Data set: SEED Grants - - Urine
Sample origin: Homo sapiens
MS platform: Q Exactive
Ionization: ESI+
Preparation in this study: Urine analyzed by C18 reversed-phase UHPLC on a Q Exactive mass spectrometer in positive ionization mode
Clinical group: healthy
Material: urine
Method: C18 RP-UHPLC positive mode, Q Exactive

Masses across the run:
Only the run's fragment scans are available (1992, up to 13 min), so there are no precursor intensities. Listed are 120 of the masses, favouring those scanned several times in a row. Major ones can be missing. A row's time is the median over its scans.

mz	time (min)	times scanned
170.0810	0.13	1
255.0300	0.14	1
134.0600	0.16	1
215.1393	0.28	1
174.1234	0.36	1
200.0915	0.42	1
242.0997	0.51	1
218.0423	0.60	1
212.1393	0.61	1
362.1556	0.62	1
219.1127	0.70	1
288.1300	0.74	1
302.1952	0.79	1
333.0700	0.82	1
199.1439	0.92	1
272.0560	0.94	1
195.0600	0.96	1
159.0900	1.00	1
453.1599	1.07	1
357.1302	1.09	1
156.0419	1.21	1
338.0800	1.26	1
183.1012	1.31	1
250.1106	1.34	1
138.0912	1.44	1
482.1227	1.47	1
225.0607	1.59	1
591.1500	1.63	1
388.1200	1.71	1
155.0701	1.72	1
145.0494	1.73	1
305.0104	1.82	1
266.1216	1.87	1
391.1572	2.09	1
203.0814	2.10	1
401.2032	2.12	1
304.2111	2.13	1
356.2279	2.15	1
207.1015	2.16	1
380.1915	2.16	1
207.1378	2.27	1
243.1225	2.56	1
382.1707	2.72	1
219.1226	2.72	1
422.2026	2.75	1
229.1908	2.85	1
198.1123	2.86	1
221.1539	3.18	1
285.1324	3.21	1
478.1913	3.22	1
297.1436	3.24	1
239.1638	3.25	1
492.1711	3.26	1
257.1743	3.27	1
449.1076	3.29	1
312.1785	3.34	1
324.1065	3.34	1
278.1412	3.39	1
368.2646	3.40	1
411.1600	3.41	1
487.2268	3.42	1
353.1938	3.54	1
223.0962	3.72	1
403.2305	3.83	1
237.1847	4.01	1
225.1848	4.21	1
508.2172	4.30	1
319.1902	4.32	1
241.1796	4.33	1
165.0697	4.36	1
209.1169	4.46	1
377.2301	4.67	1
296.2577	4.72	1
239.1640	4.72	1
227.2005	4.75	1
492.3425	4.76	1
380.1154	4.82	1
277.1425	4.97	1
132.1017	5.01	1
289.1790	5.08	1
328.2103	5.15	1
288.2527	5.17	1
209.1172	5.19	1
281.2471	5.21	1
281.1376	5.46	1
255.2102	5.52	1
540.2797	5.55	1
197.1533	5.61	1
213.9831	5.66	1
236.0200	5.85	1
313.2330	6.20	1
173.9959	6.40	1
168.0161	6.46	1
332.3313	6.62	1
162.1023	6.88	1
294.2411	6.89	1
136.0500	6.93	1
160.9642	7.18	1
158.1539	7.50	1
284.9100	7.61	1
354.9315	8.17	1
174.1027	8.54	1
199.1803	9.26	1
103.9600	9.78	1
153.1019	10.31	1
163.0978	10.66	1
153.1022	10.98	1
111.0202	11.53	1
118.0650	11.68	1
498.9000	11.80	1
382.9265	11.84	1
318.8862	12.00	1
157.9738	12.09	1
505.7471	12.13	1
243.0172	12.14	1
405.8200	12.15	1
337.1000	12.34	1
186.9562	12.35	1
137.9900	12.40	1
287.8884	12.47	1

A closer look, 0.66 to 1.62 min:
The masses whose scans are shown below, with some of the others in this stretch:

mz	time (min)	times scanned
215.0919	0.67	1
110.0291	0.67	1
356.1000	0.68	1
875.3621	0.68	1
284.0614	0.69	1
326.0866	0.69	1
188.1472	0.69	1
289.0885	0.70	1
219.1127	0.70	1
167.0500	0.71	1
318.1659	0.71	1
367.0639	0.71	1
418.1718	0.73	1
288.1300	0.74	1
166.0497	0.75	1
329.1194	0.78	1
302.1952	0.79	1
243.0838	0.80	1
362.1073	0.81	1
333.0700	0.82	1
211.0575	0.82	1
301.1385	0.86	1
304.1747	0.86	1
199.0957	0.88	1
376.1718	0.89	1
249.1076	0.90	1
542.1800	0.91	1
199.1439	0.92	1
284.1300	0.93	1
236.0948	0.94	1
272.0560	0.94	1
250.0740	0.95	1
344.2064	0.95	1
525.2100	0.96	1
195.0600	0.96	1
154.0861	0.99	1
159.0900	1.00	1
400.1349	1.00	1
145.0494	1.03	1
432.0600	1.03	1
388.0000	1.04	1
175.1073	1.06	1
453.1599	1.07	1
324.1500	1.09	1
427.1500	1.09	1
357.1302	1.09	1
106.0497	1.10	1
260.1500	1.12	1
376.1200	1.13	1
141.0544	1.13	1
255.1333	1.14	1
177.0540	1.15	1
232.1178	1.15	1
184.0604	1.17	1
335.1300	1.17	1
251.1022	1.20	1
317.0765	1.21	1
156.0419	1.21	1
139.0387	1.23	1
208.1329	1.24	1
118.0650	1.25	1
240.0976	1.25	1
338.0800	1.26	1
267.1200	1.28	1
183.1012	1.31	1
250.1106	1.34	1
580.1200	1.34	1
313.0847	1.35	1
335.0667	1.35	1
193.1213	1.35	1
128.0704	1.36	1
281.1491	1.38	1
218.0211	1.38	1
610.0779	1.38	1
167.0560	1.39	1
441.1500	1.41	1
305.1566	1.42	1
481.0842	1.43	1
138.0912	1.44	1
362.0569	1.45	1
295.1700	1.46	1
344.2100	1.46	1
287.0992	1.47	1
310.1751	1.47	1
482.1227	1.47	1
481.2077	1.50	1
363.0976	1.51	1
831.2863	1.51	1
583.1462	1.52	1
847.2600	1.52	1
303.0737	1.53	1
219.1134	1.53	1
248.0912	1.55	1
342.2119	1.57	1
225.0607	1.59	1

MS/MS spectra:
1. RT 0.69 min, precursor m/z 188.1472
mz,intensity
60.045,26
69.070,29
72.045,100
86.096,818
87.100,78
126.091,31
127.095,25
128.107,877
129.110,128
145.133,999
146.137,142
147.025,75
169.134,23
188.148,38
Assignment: Small ions: 86.096 C5H12N+. Possible markers: 86.096 (leucine or isoleucine immonium). No confident formula. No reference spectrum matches.

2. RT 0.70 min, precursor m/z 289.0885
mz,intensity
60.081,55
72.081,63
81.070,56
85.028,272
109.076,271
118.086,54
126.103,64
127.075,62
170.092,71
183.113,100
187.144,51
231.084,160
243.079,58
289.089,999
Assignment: Small ions: 127.075 C7H11O2+, 85.028 C4H5O2+, 81.070 C6H9+, 72.081 C4H10N+, 60.081 C3H10N+. Possible markers: 85.028 (the acylcarnitine marker). No confident formula. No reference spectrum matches.

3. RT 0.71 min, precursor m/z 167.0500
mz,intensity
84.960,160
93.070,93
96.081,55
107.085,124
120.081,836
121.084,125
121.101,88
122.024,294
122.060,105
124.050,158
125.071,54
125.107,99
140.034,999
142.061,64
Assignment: Small ions: 120.081 C8H10N+, 93.070 C7H9+. Possible markers: 120.081 (phenylalanine immonium). No confident formula. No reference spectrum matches.

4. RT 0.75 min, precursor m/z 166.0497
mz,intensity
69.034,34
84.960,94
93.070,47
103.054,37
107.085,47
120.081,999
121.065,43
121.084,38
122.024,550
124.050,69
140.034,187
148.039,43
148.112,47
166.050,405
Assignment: Likely formula C8H7NO3 ([M+H]+, ion C8H8NO3+).

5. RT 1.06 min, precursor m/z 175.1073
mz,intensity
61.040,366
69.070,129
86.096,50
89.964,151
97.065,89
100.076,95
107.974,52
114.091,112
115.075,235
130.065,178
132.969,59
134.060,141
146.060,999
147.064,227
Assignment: Likely formula C7H14N2O3 ([M+H]+, ion C7H15N2O3+). Some main peaks are unassigned, so the spectrum may be mixed.

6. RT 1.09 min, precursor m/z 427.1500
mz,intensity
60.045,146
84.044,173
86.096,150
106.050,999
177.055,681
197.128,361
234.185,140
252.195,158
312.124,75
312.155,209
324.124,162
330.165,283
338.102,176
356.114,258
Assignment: Small ions: 106.050 C3H8NO3+, 86.096 C5H12N+, 84.044 C4H6NO+, 60.045 C2H6NO+. Possible markers: 86.096 (leucine or isoleucine immonium), 84.044 (glutamate or glutamine fragment). No confident formula. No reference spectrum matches.

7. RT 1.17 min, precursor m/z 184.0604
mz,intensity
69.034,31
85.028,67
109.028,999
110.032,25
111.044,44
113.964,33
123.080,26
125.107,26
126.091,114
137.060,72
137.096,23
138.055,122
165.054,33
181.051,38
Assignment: Likely formula C8H9NO4 ([M+H]+, ion C8H10NO4+).
Assigned peaks:
85.028 = C4H5O2+
109.028 = C6H5O2+
111.044 = C6H7O2+
138.055 = C7H8NO2+

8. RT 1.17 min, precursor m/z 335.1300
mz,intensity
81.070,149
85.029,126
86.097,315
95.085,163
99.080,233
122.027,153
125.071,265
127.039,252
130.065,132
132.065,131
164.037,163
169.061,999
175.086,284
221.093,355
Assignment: Small ions: 132.065 C5H10NO3+, 130.065 C9H8N+, 127.039 C6H7O3+, 125.071 C6H9N2O+, 99.080 C6H11O+, 95.085 C7H11+, 86.097 C5H12N+, 85.029 C4H5O2+, 81.070 C6H9+. Possible markers: 86.097 (leucine or isoleucine immonium). No confident formula. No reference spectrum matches.

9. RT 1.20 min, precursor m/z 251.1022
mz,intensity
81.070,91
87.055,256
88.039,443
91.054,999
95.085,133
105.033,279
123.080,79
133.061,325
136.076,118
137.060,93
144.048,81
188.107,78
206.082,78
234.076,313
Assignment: Likely formula C12H14N2O4 ([M+H]+, ion C12H15N2O4+).
Assigned peaks:
81.070 = C6H9+
87.055 = C3H7N2O+
88.039 = C3H6NO2+
91.054 = C7H7+
95.085 = C7H11+
105.033 = C7H5O+
123.080 = C8H11O+
133.061 = C4H9N2O3+
136.076 = C8H10NO+
137.060 = C8H9O2+
206.082 = C11H12NO3+
234.076 = C12H12NO4+
Structure candidates for C12H14N2O4 [M+H]+, most likely first:
4-amino-4-oxo-2-[(2-phenylacetyl)amino]butanoic acid, NC(=O)CC(NC(=O)Cc1ccccc1)C(=O)O, p=0.47
2-amino-4-oxo-4-[(2-phenylacetyl)amino]butanoic acid, NC(CC(=O)NC(=O)Cc1ccccc1)C(=O)O, p=0.04
something else, p=0.49

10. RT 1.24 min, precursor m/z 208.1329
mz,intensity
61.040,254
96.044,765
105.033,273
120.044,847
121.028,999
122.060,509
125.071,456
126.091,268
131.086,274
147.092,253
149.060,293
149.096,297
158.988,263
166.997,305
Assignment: Composition C12H18NO2+; not identified further.
Assigned peaks:
96.044 = C5H6NO+
105.033 = C7H5O+
120.044 = C7H6NO+
121.028 = C7H5O2+
122.060 = C7H8NO+
126.091 = C7H12NO+
131.086 = C10H11+
149.060 = C9H9O2+
149.096 = C10H13O+

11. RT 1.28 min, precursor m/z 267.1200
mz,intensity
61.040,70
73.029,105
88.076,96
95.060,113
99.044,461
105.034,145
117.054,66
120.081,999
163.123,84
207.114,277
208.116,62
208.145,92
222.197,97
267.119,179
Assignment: Small ions: 163.123 C10H15N2+, 120.081 C8H10N+, 117.054 C5H9O3+, 99.044 C5H7O2+, 95.060 C5H7N2+, 88.076 C4H10NO+, 73.029 C3H5O2+. Possible markers: 120.081 (phenylalanine immonium). Ranked ion formulas (unconfirmed): C10H15N6O3+ 0.11. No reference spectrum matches.

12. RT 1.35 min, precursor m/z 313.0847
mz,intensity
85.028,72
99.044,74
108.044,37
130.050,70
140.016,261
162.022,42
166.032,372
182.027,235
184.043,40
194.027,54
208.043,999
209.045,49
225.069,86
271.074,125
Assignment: [M+H]+ of C13H16N2O5S, probably Acetaminophen mercapturate, CC(=O)Nc1ccc(O)c(SCC(NC(C)=O)C(=O)O)c1. Class: Carboxylic acids and derivatives.
Assigned peaks:
85.028 = C4H5O2+
99.044 = C5H7O2+
130.050 = C5H8NO3+ (*CC(NC(C)=O)C(=O)O)
140.016 = C6H6NOS+
162.022 = C5H8NO3S+ (*SCC(NC(C)=O)C(=O)O)
166.032 = C8H8NOS+
182.027 = C8H8NO2S+ (*Sc1cc(NC(C)=O)ccc1O)
194.027 = C9H8NO2S+
208.043 = C10H10NO2S+
225.069 = C10H13N2O2S+
271.074 = C11H15N2O4S+
Structure candidates for C13H16N2O5S [M+H]+, most likely first:
Acetaminophen mercapturate, CC(=O)Nc1ccc(O)c(SCC(NC(C)=O)C(=O)O)c1, p=0.75
something else, p=0.25

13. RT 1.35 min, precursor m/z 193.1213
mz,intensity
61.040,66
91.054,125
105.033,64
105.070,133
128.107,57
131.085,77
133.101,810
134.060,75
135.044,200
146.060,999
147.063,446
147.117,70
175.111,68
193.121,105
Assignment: Ion formula probably C12H17O2+. A better scan would help confirm this. Some main peaks are unassigned, so the spectrum may be mixed.

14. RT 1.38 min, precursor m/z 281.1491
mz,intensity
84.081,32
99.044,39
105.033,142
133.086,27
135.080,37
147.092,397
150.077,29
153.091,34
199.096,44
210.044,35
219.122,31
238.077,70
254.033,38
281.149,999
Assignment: Small ions: 150.077 C6H8N5+, 147.092 C9H11N2+, 133.086 C6H13O3+, 99.044 C5H7O2+, 84.081 C5H10N+. Ranked ion formulas (unconfirmed): C14H21N2O4+ 0.27. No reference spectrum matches.

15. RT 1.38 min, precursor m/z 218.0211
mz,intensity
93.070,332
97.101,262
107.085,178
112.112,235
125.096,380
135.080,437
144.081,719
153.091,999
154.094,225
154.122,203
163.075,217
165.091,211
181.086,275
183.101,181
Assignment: No confident formula. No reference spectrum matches.

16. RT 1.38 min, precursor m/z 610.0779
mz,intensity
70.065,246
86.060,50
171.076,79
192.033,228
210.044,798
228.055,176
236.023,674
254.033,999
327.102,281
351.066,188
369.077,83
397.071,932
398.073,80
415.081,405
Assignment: Small ions: 171.076 C7H11N2O3+, 86.060 C4H8NO+, 70.065 C4H8N+. Possible markers: 70.065 (proline immonium). No confident formula. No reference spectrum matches.

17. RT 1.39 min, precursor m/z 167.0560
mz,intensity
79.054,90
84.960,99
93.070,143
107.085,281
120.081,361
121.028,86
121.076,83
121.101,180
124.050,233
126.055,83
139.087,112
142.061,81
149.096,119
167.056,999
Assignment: Likely formula C6H6N4O2 ([M+H]+, ion C6H7N4O2+).

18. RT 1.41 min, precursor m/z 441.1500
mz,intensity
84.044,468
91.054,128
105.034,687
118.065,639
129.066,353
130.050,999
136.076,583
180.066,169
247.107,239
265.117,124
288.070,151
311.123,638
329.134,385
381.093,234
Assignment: Likely formula C19H24N2O10 ([M+H]+, ion C19H25N2O10+).
Assigned peaks:
84.044 = C4H6NO+
91.054 = C7H7+
105.034 = C7H5O+
118.065 = C8H8N+
129.066 = C5H9N2O2+
130.050 = C5H8NO3+
136.076 = C8H10NO+
180.066 = C9H10NO3+
247.107 = C13H15N2O3+
265.117 = C13H17N2O4+
288.070 = C11H14NO8+
311.123 = C14H19N2O6+
329.134 = C14H21N2O7+
381.093 = C16H17N2O9+

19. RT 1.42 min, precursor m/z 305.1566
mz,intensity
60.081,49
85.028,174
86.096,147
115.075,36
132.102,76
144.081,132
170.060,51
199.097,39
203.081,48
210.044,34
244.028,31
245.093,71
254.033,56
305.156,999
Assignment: Small ions: 132.102 C6H14NO2+, 115.075 C6H11O2+, 86.096 C5H12N+, 85.028 C4H5O2+, 60.081 C3H10N+. Possible markers: 86.096 (leucine or isoleucine immonium), 85.028 (the acylcarnitine marker). No confident formula. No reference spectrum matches.

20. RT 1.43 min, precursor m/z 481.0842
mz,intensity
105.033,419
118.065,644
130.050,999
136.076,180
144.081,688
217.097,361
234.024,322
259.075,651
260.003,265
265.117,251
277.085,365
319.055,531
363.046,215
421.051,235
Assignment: Small ions: 144.081 C10H10N+, 136.076 C8H10NO+, 130.050 C5H8NO3+, 118.065 C8H8N+. Possible markers: 136.076 (tyrosine immonium). No confident formula. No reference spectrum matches.

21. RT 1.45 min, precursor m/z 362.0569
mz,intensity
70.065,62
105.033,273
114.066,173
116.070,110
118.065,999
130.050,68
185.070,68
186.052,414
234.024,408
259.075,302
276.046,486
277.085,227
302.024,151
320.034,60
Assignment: Small ions: 130.050 C5H8NO3+, 118.065 C8H8N+, 116.070 C5H10NO2+, 114.066 C4H8N3O+, 70.065 C4H8N+. No confident formula. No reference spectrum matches.

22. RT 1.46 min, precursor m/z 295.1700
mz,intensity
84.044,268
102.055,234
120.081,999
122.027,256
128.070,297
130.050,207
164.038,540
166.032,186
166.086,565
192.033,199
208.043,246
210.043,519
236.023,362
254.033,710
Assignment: Small ions: 120.081 C8H10N+, 102.055 C4H8NO2+, 84.044 C4H6NO+. Possible markers: 120.081 (phenylalanine immonium), 84.044 (glutamate or glutamine fragment). No confident formula. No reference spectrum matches.

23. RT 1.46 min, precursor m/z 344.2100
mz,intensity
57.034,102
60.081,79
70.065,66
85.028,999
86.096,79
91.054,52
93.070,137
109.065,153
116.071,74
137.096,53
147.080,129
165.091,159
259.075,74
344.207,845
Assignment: Small ions: 137.096 C9H13O+, 116.071 C5H10NO2+, 109.065 C7H9O+, 93.070 C7H9+, 91.054 C7H7+, 86.096 C5H12N+, 85.028 C4H5O2+, 70.065 C4H8N+, 60.081 C3H10N+, 57.034 C3H5O+. Possible markers: 85.028 (the acylcarnitine marker). No confident formula. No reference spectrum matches.

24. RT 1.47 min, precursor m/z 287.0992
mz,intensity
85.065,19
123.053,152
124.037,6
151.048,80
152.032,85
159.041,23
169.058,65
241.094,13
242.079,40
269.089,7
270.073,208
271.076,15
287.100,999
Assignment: [M+Na]+, C13H16N2O4, NC(=O)CCC(NC(=O)Cc1ccccc1)C(=O)O, Phenylacetylglutamine [level 2].
Assigned peaks:
123.053 = C4H8N2NaO+
151.048 = C5H8N2NaO2+
152.032 = C5H7NNaO3+
169.058 = C5H10N2NaO3+
270.073 = C13H13NNaO4+
287.100 = C13H16N2NaO4+ precursor

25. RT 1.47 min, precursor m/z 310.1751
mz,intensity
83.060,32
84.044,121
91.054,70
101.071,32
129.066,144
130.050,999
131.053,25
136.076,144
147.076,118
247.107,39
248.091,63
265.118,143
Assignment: Ion formula probably C15H24N3O4+. Class: Carboxylic acids and derivatives.
Assigned peaks:
84.044 = C4H6NO+
91.054 = C7H7+
129.066 = C5H9N2O2+
130.050 = C5H8NO3+
136.076 = C8H10NO+
147.076 = C5H11N2O3+
265.118 = C13H17N2O4+

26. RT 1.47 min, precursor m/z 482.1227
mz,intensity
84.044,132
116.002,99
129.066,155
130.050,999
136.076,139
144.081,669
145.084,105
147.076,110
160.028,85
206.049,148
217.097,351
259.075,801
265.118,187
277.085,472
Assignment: Small ions: 147.076 C5H11N2O3+, 144.081 C10H10N+, 136.076 C8H10NO+, 130.050 C5H8NO3+, 129.066 C5H9N2O2+, 84.044 C4H6NO+. No confident formula. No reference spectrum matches.

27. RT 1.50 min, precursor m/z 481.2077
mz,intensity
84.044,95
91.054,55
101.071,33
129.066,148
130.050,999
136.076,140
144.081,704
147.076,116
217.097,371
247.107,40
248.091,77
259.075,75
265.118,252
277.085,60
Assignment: Small ions: 147.076 C5H11N2O3+, 144.081 C10H10N+, 136.076 C8H10NO+, 130.050 C5H8NO3+, 129.066 C5H9N2O2+, 91.054 C7H7+, 84.044 C4H6NO+. Ranked ion formulas (unconfirmed): C25H29N4O6+ 0.15. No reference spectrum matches.

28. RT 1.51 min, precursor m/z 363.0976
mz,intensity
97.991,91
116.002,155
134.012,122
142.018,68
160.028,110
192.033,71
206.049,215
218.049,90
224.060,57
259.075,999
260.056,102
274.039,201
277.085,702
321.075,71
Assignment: Reads as calcium adduct ion (CaC14H19N4O5+).

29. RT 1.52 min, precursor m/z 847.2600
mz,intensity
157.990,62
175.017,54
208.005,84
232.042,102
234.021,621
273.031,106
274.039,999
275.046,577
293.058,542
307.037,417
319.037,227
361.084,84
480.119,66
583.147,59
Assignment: Ion formula probably C30H40N12NaO16+. Another ion of the same compound would help confirm this.

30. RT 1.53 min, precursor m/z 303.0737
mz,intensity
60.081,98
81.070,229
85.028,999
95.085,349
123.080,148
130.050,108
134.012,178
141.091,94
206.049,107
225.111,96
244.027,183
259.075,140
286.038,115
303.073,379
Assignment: Appears at about the same time as scan 24, and together they fit one molecule, C13H16N2O4, as [M+Na]+ there and [M+K]+ here. Tentatively Phenylacetylglutamine, NC(=O)CCC(NC(=O)Cc1ccccc1)C(=O)O (C13H16N2O4, [M+K]+). Another ion of the same compound would help confirm this.
Assigned peaks:
60.081 = C3H10N+
81.070 = C6H9+
85.028 = C4H5O2+
95.085 = C7H11+
123.080 = C8H11O+
130.050 = C5H8NO3+
141.091 = C8H13O2+
303.073 = C13H16KN2O4+ precursor

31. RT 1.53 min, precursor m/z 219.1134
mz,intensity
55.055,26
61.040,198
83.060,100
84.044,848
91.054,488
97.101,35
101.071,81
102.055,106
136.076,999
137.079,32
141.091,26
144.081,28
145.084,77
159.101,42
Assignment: Likely formula C12H14N2O2 ([M+H]+, ion C12H15N2O2+).
Assigned peaks:
83.060 = C4H7N2+
84.044 = C4H6NO+
91.054 = C7H7+
101.071 = C4H9N2O+
102.055 = C4H8NO2+
136.076 = C8H10NO+

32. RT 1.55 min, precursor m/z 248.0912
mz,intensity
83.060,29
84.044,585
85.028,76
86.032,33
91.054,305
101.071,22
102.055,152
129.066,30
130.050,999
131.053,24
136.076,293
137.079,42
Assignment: [M+H-H2O]+ of C13H15NO5; a weak lead is N-Phenylacetylglutamic acid, O=C(O)CCC(NC(=O)Cc1ccccc1)C(=O)O or something close to it.
Assigned peaks:
84.044 = C4H6NO+
85.028 = C4H5O2+
91.054 = C7H7+
102.055 = C4H8NO2+
130.050 = C5H8NO3+
136.076 = C8H10NO+
Structure candidates for C13H15NO5 [M+H-H2O]+, most likely first:
N-Phenylacetylglutamic acid, O=C(O)CCC(NC(=O)Cc1ccccc1)C(=O)O, p=0.45
something else, p=0.55

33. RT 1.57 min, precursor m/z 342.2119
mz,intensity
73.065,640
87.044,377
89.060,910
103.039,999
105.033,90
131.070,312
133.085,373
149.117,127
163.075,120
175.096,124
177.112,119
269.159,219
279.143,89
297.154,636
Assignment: Likely formula C14H28O8 ([M+NH4]+, ion C14H32NO8+). A better scan would help confirm this.
Assigned peaks:
73.065 = C4H9O+
87.044 = C4H7O2+
89.060 = C4H9O2+
103.039 = C4H7O3+
105.033 = C7H5O+
131.070 = C6H11O3+
133.085 = C6H13O3+
149.117 = C7H17O3+
163.075 = C10H11O2+
175.096 = C8H15O4+
177.112 = C8H17O4+
269.159 = C11H25O7+
279.143 = C12H23O7+
297.154 = C12H25O8+
Structure candidates for C14H28O8 [M+NH4]+, most likely first:
CCOC(=O)COCCOCCOCCOCCOCCO, p=0.34
something else, p=0.66

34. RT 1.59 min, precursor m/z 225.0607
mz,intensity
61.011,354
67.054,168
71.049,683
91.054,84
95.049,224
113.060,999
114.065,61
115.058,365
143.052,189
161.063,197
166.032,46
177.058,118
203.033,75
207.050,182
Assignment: Likely formula C8H16O3S2 ([M+H]+, ion C8H17O3S2+).
Assigned peaks:
61.011 = C2H5S+
67.054 = C5H7+
71.049 = C4H7O+
91.054 = C7H7+
95.049 = C6H7O+
113.060 = C6H9O2+
115.058 = C6H11S+
143.052 = C7H11OS+
161.063 = C7H13O2S+
177.058 = C7H13O3S+
207.050 = C8H15O2S2+

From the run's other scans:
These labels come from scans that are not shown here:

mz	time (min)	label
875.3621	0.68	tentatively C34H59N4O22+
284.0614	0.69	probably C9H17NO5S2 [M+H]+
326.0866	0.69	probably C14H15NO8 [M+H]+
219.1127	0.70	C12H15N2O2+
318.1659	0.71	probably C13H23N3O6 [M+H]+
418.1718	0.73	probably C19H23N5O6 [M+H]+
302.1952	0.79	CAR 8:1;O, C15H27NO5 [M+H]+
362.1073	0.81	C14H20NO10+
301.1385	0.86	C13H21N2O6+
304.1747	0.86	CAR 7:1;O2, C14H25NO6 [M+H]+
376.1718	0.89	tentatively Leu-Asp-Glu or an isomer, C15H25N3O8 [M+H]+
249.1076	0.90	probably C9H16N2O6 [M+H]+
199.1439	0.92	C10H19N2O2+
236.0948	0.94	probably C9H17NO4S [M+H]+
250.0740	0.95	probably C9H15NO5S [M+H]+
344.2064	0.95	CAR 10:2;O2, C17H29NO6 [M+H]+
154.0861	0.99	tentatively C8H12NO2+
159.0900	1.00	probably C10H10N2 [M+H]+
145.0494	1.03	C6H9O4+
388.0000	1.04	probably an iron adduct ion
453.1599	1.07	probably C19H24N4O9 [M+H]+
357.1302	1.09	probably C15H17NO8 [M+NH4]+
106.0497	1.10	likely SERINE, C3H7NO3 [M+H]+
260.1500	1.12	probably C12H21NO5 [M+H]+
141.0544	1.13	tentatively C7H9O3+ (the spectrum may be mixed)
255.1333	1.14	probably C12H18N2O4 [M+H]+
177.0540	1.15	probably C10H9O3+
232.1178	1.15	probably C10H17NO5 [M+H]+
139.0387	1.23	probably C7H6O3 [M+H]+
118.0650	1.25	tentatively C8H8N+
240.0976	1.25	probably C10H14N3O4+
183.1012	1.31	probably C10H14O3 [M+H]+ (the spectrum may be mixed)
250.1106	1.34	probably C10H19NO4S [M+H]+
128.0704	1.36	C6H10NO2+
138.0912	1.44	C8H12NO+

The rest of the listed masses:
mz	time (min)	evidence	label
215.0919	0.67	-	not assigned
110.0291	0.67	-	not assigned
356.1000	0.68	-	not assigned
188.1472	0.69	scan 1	not assigned
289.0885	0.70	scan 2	not assigned
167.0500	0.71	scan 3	not assigned
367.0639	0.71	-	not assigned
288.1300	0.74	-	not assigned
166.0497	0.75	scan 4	probably C8H7NO3 [M+H]+
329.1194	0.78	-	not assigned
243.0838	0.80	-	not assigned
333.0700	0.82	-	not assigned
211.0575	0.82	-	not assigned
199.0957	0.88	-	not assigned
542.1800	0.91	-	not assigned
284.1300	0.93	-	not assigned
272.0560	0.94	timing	probably [M+Na]+ of the molecule that gives 250.0740 (C9H15NO5S)
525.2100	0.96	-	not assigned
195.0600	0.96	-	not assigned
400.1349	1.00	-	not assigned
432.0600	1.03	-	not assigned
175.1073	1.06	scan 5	probably C7H14N2O3 [M+H]+ (the spectrum may be mixed)
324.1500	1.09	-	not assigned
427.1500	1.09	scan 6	not assigned
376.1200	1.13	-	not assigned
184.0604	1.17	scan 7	probably C8H9NO4 [M+H]+
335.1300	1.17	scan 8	not assigned
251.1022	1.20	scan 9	probably C12H14N2O4 [M+H]+
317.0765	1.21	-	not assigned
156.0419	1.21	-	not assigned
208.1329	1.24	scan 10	C12H18NO2+
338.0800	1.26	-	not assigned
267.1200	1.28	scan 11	not assigned
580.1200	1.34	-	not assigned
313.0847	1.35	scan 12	likely Acetaminophen mercapturate, C13H16N2O5S [M+H]+
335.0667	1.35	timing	probably [M+Na]+ of the molecule that gives 313.0847 (likely Acetaminophen mercapturate)
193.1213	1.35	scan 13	tentatively C12H17O2+ (the spectrum may be mixed)
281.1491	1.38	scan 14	not assigned
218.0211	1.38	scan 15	not assigned
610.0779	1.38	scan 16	not assigned
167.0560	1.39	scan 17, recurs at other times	probably C6H6N4O2 [M+H]+ (perhaps background, or a peak's tail)
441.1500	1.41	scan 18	probably C19H24N2O10 [M+H]+
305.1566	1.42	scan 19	not assigned
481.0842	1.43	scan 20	not assigned
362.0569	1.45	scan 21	not assigned
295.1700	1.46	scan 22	not assigned
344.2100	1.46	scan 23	not assigned
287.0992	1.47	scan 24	putatively Phenylacetylglutamine, C13H16N2O4 [M+Na]+
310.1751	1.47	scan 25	tentatively C15H24N3O4+
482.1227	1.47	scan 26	not assigned
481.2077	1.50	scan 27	not assigned
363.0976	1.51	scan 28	probably a calcium adduct ion
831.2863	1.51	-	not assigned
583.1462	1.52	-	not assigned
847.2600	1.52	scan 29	tentatively C30H40N12NaO16+
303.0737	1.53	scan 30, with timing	probably [M+K]+ of the molecule that gives 287.0992 (putatively Phenylacetylglutamine)
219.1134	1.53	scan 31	probably C12H14N2O2 [M+H]+
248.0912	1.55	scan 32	tentatively N-Phenylacetylglutamic acid or an isomer, C13H15NO5 [M+H-H2O]+
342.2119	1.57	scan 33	probably C14H28O8 [M+NH4]+
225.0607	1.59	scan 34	probably C8H16O3S2 [M+H]+

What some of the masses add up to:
- At 0.95 min, 2 masses probably come from one molecule, C9H15NO5S: 250.0740 [M+H]+ and 272.0560 [M+Na]+.
- At 1.35 min, 2 masses probably come from one molecule, likely Acetaminophen mercapturate (C13H16N2O5S): 313.0847 [M+H]+ and 335.0667 [M+Na]+.
- At 1.47 min, 2 masses probably come from one molecule, putatively Phenylacetylglutamine (C13H16N2O4): 287.0992 [M+Na]+ and 303.0737 [M+K]+.